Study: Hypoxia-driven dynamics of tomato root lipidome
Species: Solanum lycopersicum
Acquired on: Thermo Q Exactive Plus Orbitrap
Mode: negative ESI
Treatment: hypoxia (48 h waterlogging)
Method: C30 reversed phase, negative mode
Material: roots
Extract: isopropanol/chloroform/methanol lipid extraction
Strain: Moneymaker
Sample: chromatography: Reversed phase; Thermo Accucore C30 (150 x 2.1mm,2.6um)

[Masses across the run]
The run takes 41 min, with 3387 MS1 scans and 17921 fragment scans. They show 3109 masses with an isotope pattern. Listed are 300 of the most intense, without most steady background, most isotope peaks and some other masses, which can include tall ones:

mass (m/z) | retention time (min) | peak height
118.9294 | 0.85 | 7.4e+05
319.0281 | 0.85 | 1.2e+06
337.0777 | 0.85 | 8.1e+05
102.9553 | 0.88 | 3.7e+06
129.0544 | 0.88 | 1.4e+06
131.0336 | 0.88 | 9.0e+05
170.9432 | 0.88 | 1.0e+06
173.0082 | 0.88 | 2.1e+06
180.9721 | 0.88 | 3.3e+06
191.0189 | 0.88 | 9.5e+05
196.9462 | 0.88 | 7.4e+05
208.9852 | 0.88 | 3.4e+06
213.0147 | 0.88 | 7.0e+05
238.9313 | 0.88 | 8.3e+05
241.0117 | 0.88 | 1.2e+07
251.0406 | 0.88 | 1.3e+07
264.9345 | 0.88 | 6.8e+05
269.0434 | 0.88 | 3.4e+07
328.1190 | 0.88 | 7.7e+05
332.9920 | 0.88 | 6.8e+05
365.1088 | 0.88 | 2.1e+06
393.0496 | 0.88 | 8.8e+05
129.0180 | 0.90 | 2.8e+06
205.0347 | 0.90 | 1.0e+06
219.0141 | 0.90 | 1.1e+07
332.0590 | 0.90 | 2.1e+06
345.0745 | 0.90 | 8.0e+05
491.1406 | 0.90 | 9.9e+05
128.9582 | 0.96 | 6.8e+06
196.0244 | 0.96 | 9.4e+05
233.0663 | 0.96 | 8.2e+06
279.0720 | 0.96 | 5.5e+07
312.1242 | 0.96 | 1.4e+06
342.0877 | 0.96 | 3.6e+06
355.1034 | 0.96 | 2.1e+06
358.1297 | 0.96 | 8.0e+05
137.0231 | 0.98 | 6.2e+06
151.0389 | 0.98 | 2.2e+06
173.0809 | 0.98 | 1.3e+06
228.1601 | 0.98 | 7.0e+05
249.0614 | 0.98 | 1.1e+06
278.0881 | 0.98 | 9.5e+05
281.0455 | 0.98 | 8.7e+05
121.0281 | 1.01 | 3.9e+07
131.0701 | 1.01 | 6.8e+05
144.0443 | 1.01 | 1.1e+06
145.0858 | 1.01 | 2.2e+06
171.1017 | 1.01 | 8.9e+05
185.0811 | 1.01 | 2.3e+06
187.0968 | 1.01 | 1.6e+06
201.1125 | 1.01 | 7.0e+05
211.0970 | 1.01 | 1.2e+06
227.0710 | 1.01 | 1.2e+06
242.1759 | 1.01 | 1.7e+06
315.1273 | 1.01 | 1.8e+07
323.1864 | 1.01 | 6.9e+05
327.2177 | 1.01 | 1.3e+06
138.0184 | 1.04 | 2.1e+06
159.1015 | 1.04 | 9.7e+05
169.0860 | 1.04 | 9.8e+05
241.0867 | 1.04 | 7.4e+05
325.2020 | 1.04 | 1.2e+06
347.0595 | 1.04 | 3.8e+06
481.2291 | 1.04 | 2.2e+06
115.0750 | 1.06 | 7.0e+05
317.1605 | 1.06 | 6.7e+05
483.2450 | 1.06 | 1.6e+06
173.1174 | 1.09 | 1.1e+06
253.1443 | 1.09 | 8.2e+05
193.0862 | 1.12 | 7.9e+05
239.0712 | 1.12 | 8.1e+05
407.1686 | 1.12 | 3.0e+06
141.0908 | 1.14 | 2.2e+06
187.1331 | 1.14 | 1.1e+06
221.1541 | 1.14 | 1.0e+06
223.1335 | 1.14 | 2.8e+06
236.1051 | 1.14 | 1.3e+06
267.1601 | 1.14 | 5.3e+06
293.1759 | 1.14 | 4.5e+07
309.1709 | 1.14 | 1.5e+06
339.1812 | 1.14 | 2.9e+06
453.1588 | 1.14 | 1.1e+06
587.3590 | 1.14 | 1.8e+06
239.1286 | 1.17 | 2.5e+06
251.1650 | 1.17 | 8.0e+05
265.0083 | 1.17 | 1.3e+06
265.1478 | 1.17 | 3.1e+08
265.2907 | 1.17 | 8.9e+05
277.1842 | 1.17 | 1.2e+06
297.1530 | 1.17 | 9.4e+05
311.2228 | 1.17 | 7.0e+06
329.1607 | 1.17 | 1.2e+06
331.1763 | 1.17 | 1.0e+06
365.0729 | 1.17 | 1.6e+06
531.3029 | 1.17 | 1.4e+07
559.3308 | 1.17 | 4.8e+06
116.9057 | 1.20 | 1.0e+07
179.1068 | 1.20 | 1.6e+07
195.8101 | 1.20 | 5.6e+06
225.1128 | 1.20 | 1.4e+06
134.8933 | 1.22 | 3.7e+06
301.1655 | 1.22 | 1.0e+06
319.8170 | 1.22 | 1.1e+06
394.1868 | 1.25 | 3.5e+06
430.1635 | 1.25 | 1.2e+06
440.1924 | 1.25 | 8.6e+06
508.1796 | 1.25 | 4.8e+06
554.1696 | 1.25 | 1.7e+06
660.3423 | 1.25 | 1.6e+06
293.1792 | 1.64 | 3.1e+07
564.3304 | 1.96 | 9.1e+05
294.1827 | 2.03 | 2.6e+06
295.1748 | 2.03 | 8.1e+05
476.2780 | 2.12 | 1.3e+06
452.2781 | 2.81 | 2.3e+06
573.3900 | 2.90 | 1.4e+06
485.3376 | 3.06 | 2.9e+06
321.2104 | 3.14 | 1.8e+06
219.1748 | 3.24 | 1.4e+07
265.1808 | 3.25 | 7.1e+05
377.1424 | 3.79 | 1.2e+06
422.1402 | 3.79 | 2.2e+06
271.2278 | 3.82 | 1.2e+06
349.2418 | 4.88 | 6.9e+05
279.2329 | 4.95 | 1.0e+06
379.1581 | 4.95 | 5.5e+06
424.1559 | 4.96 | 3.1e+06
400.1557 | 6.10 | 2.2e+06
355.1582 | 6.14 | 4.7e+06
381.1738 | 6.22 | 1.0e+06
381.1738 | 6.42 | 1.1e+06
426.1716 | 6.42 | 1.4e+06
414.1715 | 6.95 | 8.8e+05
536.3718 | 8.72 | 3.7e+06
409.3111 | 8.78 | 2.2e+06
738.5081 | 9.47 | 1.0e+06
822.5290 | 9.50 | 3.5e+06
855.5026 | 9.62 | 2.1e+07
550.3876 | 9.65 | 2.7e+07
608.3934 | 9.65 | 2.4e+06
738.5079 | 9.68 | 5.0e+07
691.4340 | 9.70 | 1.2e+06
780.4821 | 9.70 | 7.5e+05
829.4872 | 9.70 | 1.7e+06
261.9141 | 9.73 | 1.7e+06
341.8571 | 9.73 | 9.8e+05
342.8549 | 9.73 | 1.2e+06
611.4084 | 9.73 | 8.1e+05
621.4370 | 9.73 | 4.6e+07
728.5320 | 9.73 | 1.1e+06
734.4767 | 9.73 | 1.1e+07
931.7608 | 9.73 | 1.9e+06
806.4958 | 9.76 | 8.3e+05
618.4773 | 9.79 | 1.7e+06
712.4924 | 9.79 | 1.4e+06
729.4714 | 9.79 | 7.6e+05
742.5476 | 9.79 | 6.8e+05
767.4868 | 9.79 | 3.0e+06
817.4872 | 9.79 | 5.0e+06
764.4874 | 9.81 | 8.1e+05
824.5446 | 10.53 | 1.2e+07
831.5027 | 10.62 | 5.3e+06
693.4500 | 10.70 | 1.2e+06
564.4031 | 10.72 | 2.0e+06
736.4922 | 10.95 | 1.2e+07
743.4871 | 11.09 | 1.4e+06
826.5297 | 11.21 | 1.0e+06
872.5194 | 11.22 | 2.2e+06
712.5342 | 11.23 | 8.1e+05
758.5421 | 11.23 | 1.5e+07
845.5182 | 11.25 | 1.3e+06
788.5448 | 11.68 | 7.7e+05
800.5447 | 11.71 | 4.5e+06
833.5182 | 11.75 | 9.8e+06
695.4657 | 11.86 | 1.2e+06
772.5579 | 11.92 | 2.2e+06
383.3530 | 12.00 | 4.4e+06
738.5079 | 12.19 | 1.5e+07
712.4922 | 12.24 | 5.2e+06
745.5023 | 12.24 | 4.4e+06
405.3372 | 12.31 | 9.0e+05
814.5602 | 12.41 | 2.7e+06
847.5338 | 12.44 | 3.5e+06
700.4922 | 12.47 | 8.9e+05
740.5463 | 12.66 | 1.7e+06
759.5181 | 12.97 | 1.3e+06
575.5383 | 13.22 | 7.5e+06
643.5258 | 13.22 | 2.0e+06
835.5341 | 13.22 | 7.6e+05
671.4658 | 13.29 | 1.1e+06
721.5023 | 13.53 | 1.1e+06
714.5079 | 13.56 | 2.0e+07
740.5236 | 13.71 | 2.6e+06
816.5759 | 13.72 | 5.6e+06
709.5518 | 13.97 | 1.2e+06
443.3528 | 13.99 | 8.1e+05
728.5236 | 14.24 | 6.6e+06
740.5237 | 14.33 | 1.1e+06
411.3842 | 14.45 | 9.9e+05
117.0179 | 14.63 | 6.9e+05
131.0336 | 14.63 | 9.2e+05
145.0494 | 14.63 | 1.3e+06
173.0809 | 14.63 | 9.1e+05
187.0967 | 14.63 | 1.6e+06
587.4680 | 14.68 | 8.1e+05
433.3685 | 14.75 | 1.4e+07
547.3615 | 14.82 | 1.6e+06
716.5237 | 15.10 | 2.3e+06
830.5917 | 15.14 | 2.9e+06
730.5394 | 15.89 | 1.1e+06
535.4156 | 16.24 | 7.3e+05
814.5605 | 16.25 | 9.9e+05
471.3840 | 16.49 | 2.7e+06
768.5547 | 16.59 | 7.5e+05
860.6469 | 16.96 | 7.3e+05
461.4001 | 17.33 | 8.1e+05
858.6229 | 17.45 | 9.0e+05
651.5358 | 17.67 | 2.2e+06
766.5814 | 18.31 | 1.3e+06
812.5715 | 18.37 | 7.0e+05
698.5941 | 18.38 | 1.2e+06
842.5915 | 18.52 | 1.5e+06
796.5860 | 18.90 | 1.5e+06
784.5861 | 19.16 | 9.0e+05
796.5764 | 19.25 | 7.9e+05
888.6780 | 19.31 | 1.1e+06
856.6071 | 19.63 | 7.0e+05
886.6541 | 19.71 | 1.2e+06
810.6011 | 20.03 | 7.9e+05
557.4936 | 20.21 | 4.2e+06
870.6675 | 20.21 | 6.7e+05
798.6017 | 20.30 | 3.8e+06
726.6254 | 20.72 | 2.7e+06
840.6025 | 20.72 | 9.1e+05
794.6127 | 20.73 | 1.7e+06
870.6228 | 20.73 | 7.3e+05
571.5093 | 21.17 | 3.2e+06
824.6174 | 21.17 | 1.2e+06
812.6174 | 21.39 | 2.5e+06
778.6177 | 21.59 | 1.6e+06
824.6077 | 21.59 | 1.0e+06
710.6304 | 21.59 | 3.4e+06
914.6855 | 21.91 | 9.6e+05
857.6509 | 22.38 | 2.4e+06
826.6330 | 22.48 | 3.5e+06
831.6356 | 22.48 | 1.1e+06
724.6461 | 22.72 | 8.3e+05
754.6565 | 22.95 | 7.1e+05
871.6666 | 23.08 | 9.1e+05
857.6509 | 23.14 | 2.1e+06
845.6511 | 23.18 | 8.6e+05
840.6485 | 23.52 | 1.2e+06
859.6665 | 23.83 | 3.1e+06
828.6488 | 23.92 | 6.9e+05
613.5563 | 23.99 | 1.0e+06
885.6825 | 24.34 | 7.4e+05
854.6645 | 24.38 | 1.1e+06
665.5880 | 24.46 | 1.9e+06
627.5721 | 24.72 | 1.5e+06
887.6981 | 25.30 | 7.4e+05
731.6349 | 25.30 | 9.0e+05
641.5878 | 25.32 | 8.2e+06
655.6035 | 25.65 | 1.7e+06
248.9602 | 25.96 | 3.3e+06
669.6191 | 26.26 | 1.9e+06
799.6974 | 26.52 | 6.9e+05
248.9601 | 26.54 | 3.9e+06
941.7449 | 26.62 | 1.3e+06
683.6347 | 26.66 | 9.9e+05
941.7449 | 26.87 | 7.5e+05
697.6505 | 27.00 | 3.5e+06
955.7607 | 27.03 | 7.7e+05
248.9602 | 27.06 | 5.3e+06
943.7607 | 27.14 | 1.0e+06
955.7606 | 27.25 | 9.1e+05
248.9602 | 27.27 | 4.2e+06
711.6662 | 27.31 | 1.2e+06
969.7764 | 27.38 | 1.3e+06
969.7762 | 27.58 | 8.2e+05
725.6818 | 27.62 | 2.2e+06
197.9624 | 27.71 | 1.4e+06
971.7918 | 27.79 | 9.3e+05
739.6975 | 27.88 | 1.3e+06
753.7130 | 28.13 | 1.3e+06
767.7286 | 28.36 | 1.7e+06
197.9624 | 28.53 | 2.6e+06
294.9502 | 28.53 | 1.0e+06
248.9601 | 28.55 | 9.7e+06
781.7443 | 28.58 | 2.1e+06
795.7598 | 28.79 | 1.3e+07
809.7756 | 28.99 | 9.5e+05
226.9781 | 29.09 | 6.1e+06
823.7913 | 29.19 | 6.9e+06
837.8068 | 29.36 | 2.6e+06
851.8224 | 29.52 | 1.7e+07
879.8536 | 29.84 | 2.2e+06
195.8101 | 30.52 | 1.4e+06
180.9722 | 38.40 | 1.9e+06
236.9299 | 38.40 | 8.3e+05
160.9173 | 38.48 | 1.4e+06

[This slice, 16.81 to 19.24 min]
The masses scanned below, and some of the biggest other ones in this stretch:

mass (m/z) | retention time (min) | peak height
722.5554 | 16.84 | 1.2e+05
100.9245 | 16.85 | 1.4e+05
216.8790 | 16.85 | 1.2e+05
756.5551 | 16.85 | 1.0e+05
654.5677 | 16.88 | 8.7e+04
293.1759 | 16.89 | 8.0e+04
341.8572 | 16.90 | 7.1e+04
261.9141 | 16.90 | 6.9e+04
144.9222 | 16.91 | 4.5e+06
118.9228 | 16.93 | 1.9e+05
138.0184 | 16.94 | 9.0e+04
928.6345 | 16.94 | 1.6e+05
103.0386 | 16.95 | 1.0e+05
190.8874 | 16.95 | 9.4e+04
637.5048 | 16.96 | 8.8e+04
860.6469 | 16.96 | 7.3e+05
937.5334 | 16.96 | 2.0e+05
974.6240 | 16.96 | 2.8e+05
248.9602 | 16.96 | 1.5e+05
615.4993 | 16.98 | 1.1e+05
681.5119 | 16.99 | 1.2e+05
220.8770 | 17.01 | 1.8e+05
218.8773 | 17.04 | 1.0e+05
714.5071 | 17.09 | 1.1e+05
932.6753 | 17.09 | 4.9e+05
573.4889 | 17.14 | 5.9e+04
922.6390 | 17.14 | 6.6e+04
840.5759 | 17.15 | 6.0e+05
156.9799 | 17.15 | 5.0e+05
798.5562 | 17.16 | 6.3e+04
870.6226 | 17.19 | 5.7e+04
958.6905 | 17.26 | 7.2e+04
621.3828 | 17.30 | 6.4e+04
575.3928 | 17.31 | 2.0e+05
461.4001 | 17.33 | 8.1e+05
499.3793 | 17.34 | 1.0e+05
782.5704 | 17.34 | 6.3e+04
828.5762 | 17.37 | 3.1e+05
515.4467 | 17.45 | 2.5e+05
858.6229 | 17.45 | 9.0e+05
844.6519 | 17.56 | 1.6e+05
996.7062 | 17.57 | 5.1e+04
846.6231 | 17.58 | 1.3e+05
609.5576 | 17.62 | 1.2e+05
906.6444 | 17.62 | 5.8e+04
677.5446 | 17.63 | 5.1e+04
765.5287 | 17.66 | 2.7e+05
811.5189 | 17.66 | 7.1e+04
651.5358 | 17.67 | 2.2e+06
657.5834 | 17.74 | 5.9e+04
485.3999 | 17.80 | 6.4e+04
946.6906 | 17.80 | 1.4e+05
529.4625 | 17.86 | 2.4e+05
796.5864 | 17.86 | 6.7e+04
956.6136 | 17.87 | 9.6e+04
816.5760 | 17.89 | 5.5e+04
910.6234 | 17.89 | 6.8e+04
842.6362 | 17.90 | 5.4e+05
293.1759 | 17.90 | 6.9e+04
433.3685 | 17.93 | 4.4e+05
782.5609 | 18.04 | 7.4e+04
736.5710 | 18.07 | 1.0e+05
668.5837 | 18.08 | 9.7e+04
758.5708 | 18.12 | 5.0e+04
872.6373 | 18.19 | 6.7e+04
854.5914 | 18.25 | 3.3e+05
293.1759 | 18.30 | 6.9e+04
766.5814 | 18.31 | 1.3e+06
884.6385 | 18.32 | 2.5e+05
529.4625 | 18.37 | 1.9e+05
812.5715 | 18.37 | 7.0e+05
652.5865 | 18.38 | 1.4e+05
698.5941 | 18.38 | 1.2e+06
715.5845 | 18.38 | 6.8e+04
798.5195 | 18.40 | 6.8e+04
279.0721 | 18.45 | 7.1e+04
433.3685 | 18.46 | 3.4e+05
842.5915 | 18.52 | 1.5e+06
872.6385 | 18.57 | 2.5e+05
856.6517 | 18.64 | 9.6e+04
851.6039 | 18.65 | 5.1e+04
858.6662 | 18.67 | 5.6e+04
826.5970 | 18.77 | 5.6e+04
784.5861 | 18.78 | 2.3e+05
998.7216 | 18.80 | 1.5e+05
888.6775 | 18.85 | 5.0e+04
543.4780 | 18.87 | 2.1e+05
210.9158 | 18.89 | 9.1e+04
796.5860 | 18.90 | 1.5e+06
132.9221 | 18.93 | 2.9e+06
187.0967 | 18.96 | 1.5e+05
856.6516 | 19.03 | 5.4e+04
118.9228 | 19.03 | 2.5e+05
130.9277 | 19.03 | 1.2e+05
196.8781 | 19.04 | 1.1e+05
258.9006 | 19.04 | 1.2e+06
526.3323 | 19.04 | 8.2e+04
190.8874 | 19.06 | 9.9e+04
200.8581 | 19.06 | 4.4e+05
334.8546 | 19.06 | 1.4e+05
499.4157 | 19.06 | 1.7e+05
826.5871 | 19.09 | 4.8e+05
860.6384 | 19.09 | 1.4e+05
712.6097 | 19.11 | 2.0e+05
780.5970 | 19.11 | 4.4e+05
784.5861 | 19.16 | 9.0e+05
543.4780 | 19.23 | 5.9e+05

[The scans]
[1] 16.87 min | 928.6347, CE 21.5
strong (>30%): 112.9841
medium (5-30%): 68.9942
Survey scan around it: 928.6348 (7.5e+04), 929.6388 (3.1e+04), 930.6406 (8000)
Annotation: Tentative composition C48H91NNaO14-. This ion alone may not settle the call.

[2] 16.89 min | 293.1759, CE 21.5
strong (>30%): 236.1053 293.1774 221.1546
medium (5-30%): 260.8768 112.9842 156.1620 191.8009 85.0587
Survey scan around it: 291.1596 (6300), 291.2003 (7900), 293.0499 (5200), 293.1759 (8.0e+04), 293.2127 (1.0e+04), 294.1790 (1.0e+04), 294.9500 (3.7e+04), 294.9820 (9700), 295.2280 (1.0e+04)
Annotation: Ranked ion formulas (unconfirmed): C17H25O4-, score 0.72.

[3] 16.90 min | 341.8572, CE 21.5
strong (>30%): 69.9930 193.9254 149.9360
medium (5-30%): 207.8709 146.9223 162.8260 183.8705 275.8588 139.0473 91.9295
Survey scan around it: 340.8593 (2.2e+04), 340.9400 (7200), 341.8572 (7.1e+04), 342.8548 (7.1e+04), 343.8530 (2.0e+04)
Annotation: Likely inorganic or metal-containing ion.

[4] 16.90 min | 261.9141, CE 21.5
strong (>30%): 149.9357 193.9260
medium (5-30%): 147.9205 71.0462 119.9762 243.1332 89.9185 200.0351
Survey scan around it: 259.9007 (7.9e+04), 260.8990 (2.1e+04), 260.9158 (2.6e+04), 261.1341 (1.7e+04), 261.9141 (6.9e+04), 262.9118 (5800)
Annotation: Likely inorganic or metal-containing ion. A better scan would help confirm this.

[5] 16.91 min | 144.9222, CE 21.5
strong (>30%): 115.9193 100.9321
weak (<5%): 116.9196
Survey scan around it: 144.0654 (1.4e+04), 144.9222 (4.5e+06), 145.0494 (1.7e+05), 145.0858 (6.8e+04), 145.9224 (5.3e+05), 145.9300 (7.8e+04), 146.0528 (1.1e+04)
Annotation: Likely inorganic or metal-containing ion.

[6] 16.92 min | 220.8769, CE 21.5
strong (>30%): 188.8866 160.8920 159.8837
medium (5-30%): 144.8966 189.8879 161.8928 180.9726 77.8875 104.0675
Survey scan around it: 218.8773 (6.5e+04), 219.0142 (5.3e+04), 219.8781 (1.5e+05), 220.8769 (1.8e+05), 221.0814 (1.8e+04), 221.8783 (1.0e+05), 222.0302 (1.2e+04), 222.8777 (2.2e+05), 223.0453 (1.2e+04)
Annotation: Likely inorganic or metal-containing ion.

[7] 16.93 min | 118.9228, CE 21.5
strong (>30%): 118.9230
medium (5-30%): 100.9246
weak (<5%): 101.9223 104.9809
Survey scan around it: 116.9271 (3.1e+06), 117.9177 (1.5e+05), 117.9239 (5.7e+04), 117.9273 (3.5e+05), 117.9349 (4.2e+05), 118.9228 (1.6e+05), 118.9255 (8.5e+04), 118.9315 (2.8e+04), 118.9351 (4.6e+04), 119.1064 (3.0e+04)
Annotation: Likely inorganic or metal-containing ion. A better scan would help confirm this. The spectrum may be mixed.

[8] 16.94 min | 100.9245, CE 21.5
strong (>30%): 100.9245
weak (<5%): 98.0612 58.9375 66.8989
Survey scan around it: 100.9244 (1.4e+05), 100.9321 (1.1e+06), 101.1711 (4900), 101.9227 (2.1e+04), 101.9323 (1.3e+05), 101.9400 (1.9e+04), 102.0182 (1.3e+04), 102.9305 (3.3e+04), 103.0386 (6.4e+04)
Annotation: Likely inorganic or metal-containing ion. A better scan would help confirm this. The spectrum may be mixed.

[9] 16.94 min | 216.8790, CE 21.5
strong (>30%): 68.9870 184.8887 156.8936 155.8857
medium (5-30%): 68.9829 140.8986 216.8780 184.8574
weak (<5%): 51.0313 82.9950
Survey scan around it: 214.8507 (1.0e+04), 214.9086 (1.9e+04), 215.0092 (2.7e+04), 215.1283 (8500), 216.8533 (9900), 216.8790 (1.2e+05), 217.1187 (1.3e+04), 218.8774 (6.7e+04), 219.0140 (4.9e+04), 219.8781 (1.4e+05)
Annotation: Likely inorganic or metal-containing ion.

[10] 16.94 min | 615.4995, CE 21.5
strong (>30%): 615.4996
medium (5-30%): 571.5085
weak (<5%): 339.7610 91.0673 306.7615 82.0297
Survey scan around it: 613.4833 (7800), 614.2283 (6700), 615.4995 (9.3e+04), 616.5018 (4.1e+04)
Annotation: Tentative composition C39H67O5-.

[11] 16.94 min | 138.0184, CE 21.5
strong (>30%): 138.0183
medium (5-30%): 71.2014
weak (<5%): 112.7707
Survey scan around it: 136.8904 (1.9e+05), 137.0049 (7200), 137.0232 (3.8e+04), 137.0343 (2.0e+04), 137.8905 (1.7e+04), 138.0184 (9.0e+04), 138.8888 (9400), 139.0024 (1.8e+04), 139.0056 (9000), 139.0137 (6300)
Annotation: Likely inorganic or metal-containing ion. A better scan would help confirm this.

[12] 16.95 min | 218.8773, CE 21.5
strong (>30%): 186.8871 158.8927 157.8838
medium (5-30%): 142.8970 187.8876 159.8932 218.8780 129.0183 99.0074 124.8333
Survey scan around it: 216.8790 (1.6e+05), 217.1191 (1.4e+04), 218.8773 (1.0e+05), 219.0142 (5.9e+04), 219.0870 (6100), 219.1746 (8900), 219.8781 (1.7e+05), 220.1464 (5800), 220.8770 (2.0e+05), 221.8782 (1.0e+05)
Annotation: Likely inorganic or metal-containing ion.

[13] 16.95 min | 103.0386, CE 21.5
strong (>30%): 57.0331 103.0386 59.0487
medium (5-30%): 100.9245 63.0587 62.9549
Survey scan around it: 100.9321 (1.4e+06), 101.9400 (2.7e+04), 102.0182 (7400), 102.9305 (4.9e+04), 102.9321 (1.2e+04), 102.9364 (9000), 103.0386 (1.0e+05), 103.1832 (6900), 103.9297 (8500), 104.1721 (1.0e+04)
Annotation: Losses from the precursor: CO2 to 59.0487, CH2O2 to 57.0331.

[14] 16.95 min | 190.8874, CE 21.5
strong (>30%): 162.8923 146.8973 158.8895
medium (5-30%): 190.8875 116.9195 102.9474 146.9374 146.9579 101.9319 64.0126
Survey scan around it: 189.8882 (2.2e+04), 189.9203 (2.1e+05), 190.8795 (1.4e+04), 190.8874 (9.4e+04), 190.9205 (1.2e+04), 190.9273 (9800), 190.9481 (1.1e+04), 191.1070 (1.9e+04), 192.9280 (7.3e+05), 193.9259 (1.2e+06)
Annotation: Likely inorganic or metal-containing ion.

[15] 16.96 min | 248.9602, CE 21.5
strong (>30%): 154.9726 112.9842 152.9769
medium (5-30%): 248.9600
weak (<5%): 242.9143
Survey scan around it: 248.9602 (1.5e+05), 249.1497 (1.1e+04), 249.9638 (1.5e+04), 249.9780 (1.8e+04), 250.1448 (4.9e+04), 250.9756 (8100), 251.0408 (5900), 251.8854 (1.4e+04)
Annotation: Likely inorganic or metal-containing ion.

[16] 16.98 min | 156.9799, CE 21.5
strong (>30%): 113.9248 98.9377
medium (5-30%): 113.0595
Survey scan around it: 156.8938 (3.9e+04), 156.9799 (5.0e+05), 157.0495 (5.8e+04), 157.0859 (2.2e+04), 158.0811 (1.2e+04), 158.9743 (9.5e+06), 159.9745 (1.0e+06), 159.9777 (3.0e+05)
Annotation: Likely inorganic or metal-containing ion.

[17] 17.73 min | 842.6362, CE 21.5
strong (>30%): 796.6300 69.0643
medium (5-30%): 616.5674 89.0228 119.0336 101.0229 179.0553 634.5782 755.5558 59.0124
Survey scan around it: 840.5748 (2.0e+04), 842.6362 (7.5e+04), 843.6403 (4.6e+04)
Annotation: Ion formula C47H88NO11-; adduct and structure open. Likely class: Sphingolipids.
Peak formulas, by exact mass:
- 179.0553 = C6H11O6-
- 616.5674 = C40H74NO3-
- 634.5782 = C40H76NO4-
- 796.6300 = C46H86NO9- (CH2O2 lost)

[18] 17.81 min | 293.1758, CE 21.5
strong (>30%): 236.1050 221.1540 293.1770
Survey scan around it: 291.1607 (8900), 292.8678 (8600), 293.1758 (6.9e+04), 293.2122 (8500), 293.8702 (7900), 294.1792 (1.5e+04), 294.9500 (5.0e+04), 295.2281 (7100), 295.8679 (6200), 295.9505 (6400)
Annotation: Ion C17H25O4-, likely [M-H]- of C17H26O4; structure open.
Peak formulas, by exact mass:
- 221.1540 = C14H21O2- (C3H4O2 lost)
- 236.1050 = C13H16O4-•
- 293.1770 = precursor

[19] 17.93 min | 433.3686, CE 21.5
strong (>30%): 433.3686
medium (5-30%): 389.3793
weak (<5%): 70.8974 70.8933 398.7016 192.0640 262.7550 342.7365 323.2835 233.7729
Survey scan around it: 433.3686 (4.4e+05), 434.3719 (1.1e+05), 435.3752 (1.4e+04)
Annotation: Ion formula C28H49O3-; adduct and structure open.
Peak formulas, by exact mass:
- 389.3793 = C27H49O- (CO2 lost)
- 433.3686 = precursor

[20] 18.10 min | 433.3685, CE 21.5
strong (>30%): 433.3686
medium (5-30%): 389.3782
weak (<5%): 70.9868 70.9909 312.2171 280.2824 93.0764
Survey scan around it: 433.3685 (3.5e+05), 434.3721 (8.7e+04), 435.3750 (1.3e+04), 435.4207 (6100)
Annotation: Ion C28H49O3-, likely [M-H]- of C28H50O3; structure open.
Peak formulas, by exact mass:
- 389.3782 = C27H49O- (CO2 lost)
- 433.3686 = precursor
Chance of each structure for C28H50O3 [M-H]-:
- 4-hydroxy-6-tricosylpyran-2-one, CCCCCCCCCCCCCCCCCCCCCCCc1cc(O)cc(=O)o1, p=0.11
- CCCCCCCCCCCCCCCCCCCCCCCCC1=CC(=O)OC1=O (in silico), p=0.03
- something else, p=0.86

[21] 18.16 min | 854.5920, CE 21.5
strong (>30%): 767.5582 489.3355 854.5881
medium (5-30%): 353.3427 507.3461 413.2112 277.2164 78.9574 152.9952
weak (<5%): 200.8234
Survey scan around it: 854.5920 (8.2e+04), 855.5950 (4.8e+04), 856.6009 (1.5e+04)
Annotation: phosphatidylserine; PS 18:3_23:0; C47H86NO10P; [M-H]-. Double-bond positions are not determined.
Peak formulas, by exact mass:
- 152.9952 = C3H6O5P-
- 277.2164 = C18H29O2-
- 353.3427 = C23H45O2-
- 413.2112 = C28H29O3-
- 489.3355 = C26H50O6P-
- 507.3461 = C26H52O7P-
- 767.5582 = C44H80O8P- (C3H5NO2 lost)
- 854.5881 = precursor

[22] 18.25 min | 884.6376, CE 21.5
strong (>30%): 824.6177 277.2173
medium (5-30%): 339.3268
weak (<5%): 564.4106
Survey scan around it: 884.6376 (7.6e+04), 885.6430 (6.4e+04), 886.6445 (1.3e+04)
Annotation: phosphatidylcholine; PC 18:3_22:0; C48H90NO8P; [M+HCOO]-. Double-bond positions are not determined.
Peak formulas, by exact mass:
- 277.2173 = C18H29O2-
- 339.3268 = C22H43O2-
- 824.6177 = C47H87NO8P- (C2H4O2 lost)

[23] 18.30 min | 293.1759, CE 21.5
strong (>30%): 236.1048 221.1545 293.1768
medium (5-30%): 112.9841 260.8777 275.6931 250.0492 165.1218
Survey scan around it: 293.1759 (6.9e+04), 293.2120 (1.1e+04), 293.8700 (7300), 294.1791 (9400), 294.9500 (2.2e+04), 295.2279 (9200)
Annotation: Ion C17H25O4-, likely [M-H]- of C17H26O4; structure open.
Peak formulas, by exact mass:
- 221.1545 = C14H21O2- (C3H4O2 lost)
- 236.1048 = C13H16O4-•
- 293.1768 = precursor
Chance of each structure for C17H26O4 [M-H]-:
- CC(C)(C)C1=CC(O)(CCC(=O)O)C=C(C(C)(C)C)C1=O, p=0.36
- CCOC(=O)C1=CC(O)(C(C)(C)C)C(=O)C(C(C)(C)C)=C1, p=0.04
- (3,5-ditert-butyl-4-hydroxyphenyl) 3-hydroxypropanoate, CC(C)(C)c1cc(OC(=O)CCO)cc(C(C)(C)C)c1O, p=0.04
- something else, p=0.56

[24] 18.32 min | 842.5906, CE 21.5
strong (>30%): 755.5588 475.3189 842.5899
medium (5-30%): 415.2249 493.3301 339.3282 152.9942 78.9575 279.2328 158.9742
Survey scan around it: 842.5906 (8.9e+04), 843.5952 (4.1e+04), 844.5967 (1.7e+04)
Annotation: Ion C46H85NO10P-, likely [M-H]- of C46H86NO10P; structure open. Likely class: Glycerophospholipids.
Peak formulas, by exact mass:
- 279.2328 = C18H31O2-
- 415.2249 = C21H36O6P-
- 475.3189 = C25H48O6P-
- 493.3301 = C25H50O7P-
- 755.5588 = C43H80O8P- (C3H5NO2 lost)
- 842.5899 = precursor

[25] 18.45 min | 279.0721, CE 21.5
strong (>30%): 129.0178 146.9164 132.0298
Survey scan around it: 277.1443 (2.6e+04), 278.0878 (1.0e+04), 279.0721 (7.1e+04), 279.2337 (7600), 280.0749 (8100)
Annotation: Tentative composition C10H15O9-. A better scan would help confirm this. Much of the strong signal is not assigned to this ion.

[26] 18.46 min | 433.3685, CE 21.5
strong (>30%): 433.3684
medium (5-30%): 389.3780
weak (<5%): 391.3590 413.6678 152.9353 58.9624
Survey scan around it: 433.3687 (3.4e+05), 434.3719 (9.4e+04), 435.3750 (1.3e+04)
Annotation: Ion formula C28H49O3-; adduct and structure open.
Peak formulas, by exact mass:
- 389.3780 = C27H49O- (CO2 lost)
- 433.3684 = precursor

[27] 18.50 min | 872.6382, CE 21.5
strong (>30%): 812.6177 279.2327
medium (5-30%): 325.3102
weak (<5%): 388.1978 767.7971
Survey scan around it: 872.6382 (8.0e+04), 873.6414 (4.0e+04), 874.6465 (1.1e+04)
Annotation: Lipid: PC 18:2_21:0 (C47H90NO8P, [M+HCOO]-).
Peak formulas, by exact mass:
- 279.2327 = C18H31O2-
- 325.3102 = C21H41O2-
- 812.6177 = C46H87NO8P- (C2H4O2 lost)

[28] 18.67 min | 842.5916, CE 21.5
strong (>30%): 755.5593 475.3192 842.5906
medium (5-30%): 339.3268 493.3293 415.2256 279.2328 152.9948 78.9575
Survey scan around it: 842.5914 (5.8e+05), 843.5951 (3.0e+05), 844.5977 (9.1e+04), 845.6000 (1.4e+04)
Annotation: Ion C46H85NO10P-, likely [M-H]- of C46H86NO10P; structure open. Likely class: Glycerophospholipids.
Peak formulas, by exact mass:
- 152.9948 = C3H6O5P-
- 279.2328 = C18H31O2-
- 339.3268 = C22H43O2-
- 415.2256 = C21H36O6P-
- 475.3192 = C25H48O6P-
- 493.3293 = C25H50O7P-
- 755.5593 = C43H80O8P- (C3H5NO2 lost)
- 842.5906 = precursor

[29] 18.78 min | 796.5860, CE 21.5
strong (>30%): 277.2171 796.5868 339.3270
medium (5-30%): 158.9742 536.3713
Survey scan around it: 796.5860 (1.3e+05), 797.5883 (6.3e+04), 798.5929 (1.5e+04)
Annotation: phosphatidylethanolamine; PE 18:3_22:0; C45H84NO8P; [M-H]-. Chain lengths come from the fragments; sn-positions and double-bond positions are open.
Peak formulas, by exact mass:
- 277.2171 = C18H29O2-
- 339.3270 = C22H43O2-
- 536.3713 = C27H55NO7P-
- 796.5868 = precursor

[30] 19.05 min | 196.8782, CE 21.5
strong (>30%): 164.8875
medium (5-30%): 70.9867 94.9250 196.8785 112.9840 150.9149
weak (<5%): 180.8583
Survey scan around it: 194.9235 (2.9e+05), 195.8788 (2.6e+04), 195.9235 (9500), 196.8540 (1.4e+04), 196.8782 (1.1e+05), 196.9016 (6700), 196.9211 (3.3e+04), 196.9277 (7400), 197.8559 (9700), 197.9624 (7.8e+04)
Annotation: Likely inorganic or metal-containing ion.

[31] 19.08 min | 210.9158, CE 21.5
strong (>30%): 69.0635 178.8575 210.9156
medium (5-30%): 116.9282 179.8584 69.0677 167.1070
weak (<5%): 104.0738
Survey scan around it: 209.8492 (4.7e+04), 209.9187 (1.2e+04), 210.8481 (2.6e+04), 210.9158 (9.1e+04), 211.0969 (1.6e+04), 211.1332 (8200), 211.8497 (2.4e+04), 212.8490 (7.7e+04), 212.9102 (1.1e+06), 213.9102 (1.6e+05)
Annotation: Likely inorganic or metal-containing ion. A better scan would help confirm this.

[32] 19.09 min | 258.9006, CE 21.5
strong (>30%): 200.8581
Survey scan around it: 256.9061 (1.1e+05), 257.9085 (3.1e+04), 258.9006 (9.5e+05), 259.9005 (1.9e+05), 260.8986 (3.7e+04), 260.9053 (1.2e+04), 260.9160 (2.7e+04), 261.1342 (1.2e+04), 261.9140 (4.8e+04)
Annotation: Likely inorganic or metal-containing ion. A better scan would help confirm this.

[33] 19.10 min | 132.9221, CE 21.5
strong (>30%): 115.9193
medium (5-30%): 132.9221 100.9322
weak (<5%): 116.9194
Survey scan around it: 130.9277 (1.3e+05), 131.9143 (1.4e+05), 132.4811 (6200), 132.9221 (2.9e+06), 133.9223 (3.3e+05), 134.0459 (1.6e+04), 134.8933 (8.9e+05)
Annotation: Likely inorganic or metal-containing ion. A better scan would help confirm this.

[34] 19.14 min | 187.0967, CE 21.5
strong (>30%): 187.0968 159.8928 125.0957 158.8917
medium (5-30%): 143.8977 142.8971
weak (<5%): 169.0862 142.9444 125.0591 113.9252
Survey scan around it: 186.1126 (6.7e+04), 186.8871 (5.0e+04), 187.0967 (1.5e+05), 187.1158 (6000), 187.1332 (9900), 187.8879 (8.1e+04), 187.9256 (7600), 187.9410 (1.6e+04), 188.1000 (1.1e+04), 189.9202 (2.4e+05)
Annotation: Likely inorganic or metal-containing ion. A better scan would help confirm this.

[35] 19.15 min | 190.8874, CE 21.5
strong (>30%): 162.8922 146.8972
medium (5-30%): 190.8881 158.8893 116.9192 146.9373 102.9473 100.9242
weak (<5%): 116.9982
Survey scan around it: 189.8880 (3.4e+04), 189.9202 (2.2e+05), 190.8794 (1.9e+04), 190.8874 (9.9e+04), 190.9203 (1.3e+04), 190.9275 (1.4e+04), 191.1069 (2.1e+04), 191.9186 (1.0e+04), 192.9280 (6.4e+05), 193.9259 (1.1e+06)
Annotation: Likely inorganic or metal-containing ion.

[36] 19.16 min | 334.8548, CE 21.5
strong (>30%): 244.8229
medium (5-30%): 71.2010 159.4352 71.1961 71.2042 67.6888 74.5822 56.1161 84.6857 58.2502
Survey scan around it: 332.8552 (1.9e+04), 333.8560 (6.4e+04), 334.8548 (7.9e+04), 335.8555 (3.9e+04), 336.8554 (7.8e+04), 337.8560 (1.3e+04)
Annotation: Likely inorganic or metal-containing ion. A better scan would help confirm this.

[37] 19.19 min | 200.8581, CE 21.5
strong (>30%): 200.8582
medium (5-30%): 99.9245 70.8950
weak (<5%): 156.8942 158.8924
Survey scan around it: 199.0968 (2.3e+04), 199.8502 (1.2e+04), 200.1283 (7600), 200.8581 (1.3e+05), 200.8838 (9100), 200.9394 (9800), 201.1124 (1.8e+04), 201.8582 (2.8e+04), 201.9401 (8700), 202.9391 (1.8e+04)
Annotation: Likely inorganic or metal-containing ion.

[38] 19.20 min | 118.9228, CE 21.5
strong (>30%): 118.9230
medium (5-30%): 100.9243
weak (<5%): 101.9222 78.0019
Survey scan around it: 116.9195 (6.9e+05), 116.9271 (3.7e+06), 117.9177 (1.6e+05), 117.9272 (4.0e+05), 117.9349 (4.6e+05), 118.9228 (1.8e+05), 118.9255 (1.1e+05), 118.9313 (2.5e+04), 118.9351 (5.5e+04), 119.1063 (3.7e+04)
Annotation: Likely inorganic or metal-containing ion. A better scan would help confirm this. The spectrum may be mixed.

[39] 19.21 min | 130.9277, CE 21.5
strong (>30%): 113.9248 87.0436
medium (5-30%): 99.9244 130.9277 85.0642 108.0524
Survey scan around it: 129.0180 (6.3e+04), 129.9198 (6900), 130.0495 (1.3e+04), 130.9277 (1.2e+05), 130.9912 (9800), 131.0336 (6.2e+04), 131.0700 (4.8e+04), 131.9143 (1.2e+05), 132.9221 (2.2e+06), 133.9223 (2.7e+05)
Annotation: Likely inorganic or metal-containing ion.

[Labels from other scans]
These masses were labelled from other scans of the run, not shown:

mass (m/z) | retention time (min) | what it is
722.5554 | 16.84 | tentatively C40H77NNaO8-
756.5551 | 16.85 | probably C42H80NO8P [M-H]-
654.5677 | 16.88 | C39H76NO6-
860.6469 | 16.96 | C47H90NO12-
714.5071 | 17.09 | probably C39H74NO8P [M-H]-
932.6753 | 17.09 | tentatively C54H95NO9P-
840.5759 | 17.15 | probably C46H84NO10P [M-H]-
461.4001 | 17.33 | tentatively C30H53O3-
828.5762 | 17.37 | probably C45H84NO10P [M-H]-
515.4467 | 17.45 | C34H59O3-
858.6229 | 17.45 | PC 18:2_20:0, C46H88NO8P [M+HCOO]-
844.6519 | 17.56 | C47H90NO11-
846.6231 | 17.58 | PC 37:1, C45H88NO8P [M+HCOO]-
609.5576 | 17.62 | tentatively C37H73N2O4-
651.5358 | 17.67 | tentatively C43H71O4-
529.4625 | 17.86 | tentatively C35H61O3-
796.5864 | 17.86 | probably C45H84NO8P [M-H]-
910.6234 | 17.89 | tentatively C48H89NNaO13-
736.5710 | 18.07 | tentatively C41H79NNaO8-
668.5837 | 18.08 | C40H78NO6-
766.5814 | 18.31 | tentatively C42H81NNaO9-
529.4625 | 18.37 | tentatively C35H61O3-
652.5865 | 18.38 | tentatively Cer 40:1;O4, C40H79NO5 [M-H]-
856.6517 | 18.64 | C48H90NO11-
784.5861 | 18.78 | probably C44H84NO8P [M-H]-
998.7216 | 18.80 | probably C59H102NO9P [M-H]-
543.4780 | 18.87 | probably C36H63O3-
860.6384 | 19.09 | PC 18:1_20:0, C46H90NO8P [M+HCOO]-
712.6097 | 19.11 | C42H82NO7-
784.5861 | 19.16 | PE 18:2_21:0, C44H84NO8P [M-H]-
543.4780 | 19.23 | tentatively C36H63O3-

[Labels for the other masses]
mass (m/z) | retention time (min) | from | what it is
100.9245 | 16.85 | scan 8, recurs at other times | probably an inorganic or metal-containing ion (perhaps background, or a peak's tail)
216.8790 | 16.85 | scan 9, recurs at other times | probably an inorganic or metal-containing ion (perhaps background, or a peak's tail)
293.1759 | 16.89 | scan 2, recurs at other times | no label (perhaps background, or a peak's tail)
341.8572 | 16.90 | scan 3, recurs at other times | probably an inorganic or metal-containing ion (perhaps background, or a peak's tail)
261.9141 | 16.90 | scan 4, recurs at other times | probably an inorganic or metal-containing ion (perhaps background, or a peak's tail)
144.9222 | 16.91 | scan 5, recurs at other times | probably an inorganic or metal-containing ion (perhaps background, or a peak's tail)
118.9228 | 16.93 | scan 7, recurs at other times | probably an inorganic or metal-containing ion (perhaps background, or a peak's tail)
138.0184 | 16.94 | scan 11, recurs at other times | probably an inorganic or metal-containing ion (perhaps background, or a peak's tail)
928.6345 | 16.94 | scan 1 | tentatively C48H91NNaO14-
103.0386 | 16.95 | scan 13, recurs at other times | no label (perhaps background, or a peak's tail)
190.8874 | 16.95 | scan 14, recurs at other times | probably an inorganic or metal-containing ion (perhaps background, or a peak's tail)
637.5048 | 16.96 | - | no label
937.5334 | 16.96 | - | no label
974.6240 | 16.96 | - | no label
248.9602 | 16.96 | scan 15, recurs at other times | probably an inorganic or metal-containing ion (perhaps background, or a peak's tail)
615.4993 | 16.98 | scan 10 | tentatively C39H67O5-
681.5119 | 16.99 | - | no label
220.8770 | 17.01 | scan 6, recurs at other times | probably an inorganic or metal-containing ion (perhaps background, or a peak's tail)
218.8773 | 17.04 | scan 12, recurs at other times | probably an inorganic or metal-containing ion (perhaps background, or a peak's tail)
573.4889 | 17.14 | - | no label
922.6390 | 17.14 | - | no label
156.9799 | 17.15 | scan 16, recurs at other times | probably an inorganic or metal-containing ion (perhaps background, or a peak's tail)
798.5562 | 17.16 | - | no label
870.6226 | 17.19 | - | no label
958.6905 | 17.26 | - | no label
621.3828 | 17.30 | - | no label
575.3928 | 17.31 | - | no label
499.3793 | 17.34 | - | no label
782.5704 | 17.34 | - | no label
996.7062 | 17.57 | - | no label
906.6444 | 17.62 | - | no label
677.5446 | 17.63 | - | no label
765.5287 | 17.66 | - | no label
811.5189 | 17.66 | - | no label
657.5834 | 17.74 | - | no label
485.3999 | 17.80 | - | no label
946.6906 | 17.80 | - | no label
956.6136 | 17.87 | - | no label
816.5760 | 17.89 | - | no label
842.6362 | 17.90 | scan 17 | C47H88NO11-
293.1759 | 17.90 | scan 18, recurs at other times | probably C17H26O4 [M-H]- (perhaps background, or a peak's tail)
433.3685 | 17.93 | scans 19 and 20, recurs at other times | probably C28H50O3 [M-H]- (perhaps background, or a peak's tail)
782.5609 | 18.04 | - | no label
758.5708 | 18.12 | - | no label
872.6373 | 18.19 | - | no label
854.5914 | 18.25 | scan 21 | PS 18:3_23:0, C47H86NO10P [M-H]-
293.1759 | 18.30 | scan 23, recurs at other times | probably C17H26O4 [M-H]- (perhaps background, or a peak's tail)
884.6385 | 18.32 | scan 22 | PC 18:3_22:0, C48H90NO8P [M+HCOO]-
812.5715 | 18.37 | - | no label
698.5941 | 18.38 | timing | probably [M+HCOO]- of the molecule that gives 652.5865 (tentatively Cer 40:1;O4)
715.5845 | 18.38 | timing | probably [M+NO3]- of the molecule that gives 652.5865 (tentatively Cer 40:1;O4)
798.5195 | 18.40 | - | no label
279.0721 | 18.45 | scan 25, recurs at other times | tentatively C10H15O9- (the spectrum may be mixed) (perhaps background, or a peak's tail)
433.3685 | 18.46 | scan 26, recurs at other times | C28H49O3- (perhaps background, or a peak's tail)
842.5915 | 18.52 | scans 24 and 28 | probably C46H86NO10P [M-H]-
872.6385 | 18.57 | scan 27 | PC 18:2_21:0, C47H90NO8P [M+HCOO]-
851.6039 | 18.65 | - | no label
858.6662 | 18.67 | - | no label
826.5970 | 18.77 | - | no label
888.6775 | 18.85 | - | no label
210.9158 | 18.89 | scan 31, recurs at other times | probably an inorganic or metal-containing ion (perhaps background, or a peak's tail)
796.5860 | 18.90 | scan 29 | PE 18:3_22:0, C45H84NO8P [M-H]-
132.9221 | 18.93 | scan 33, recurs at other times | probably an inorganic or metal-containing ion (perhaps background, or a peak's tail)
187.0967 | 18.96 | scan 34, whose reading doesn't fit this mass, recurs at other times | no label (perhaps background, or a peak's tail)
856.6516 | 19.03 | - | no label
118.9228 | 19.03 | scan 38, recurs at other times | probably an inorganic or metal-containing ion (perhaps background, or a peak's tail)
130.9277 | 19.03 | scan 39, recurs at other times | probably an inorganic or metal-containing ion (perhaps background, or a peak's tail)
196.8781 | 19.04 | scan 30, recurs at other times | probably an inorganic or metal-containing ion (perhaps background, or a peak's tail)
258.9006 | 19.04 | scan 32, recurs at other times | probably an inorganic or metal-containing ion (perhaps background, or a peak's tail)
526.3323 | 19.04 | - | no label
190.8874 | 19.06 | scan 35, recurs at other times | probably an inorganic or metal-containing ion (perhaps background, or a peak's tail)
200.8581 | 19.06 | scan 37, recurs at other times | probably an inorganic or metal-containing ion (perhaps background, or a peak's tail)
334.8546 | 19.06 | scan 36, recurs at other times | probably an inorganic or metal-containing ion (perhaps background, or a peak's tail)
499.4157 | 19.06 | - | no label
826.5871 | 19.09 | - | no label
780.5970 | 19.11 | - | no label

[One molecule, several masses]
- At 18.38 min, 3 masses probably come from one molecule, tentatively Cer 40:1;O4 (C40H79NO5): 652.5865 [M-H]-, 698.5941 [M+HCOO]- and 715.5845 [M+NO3]-.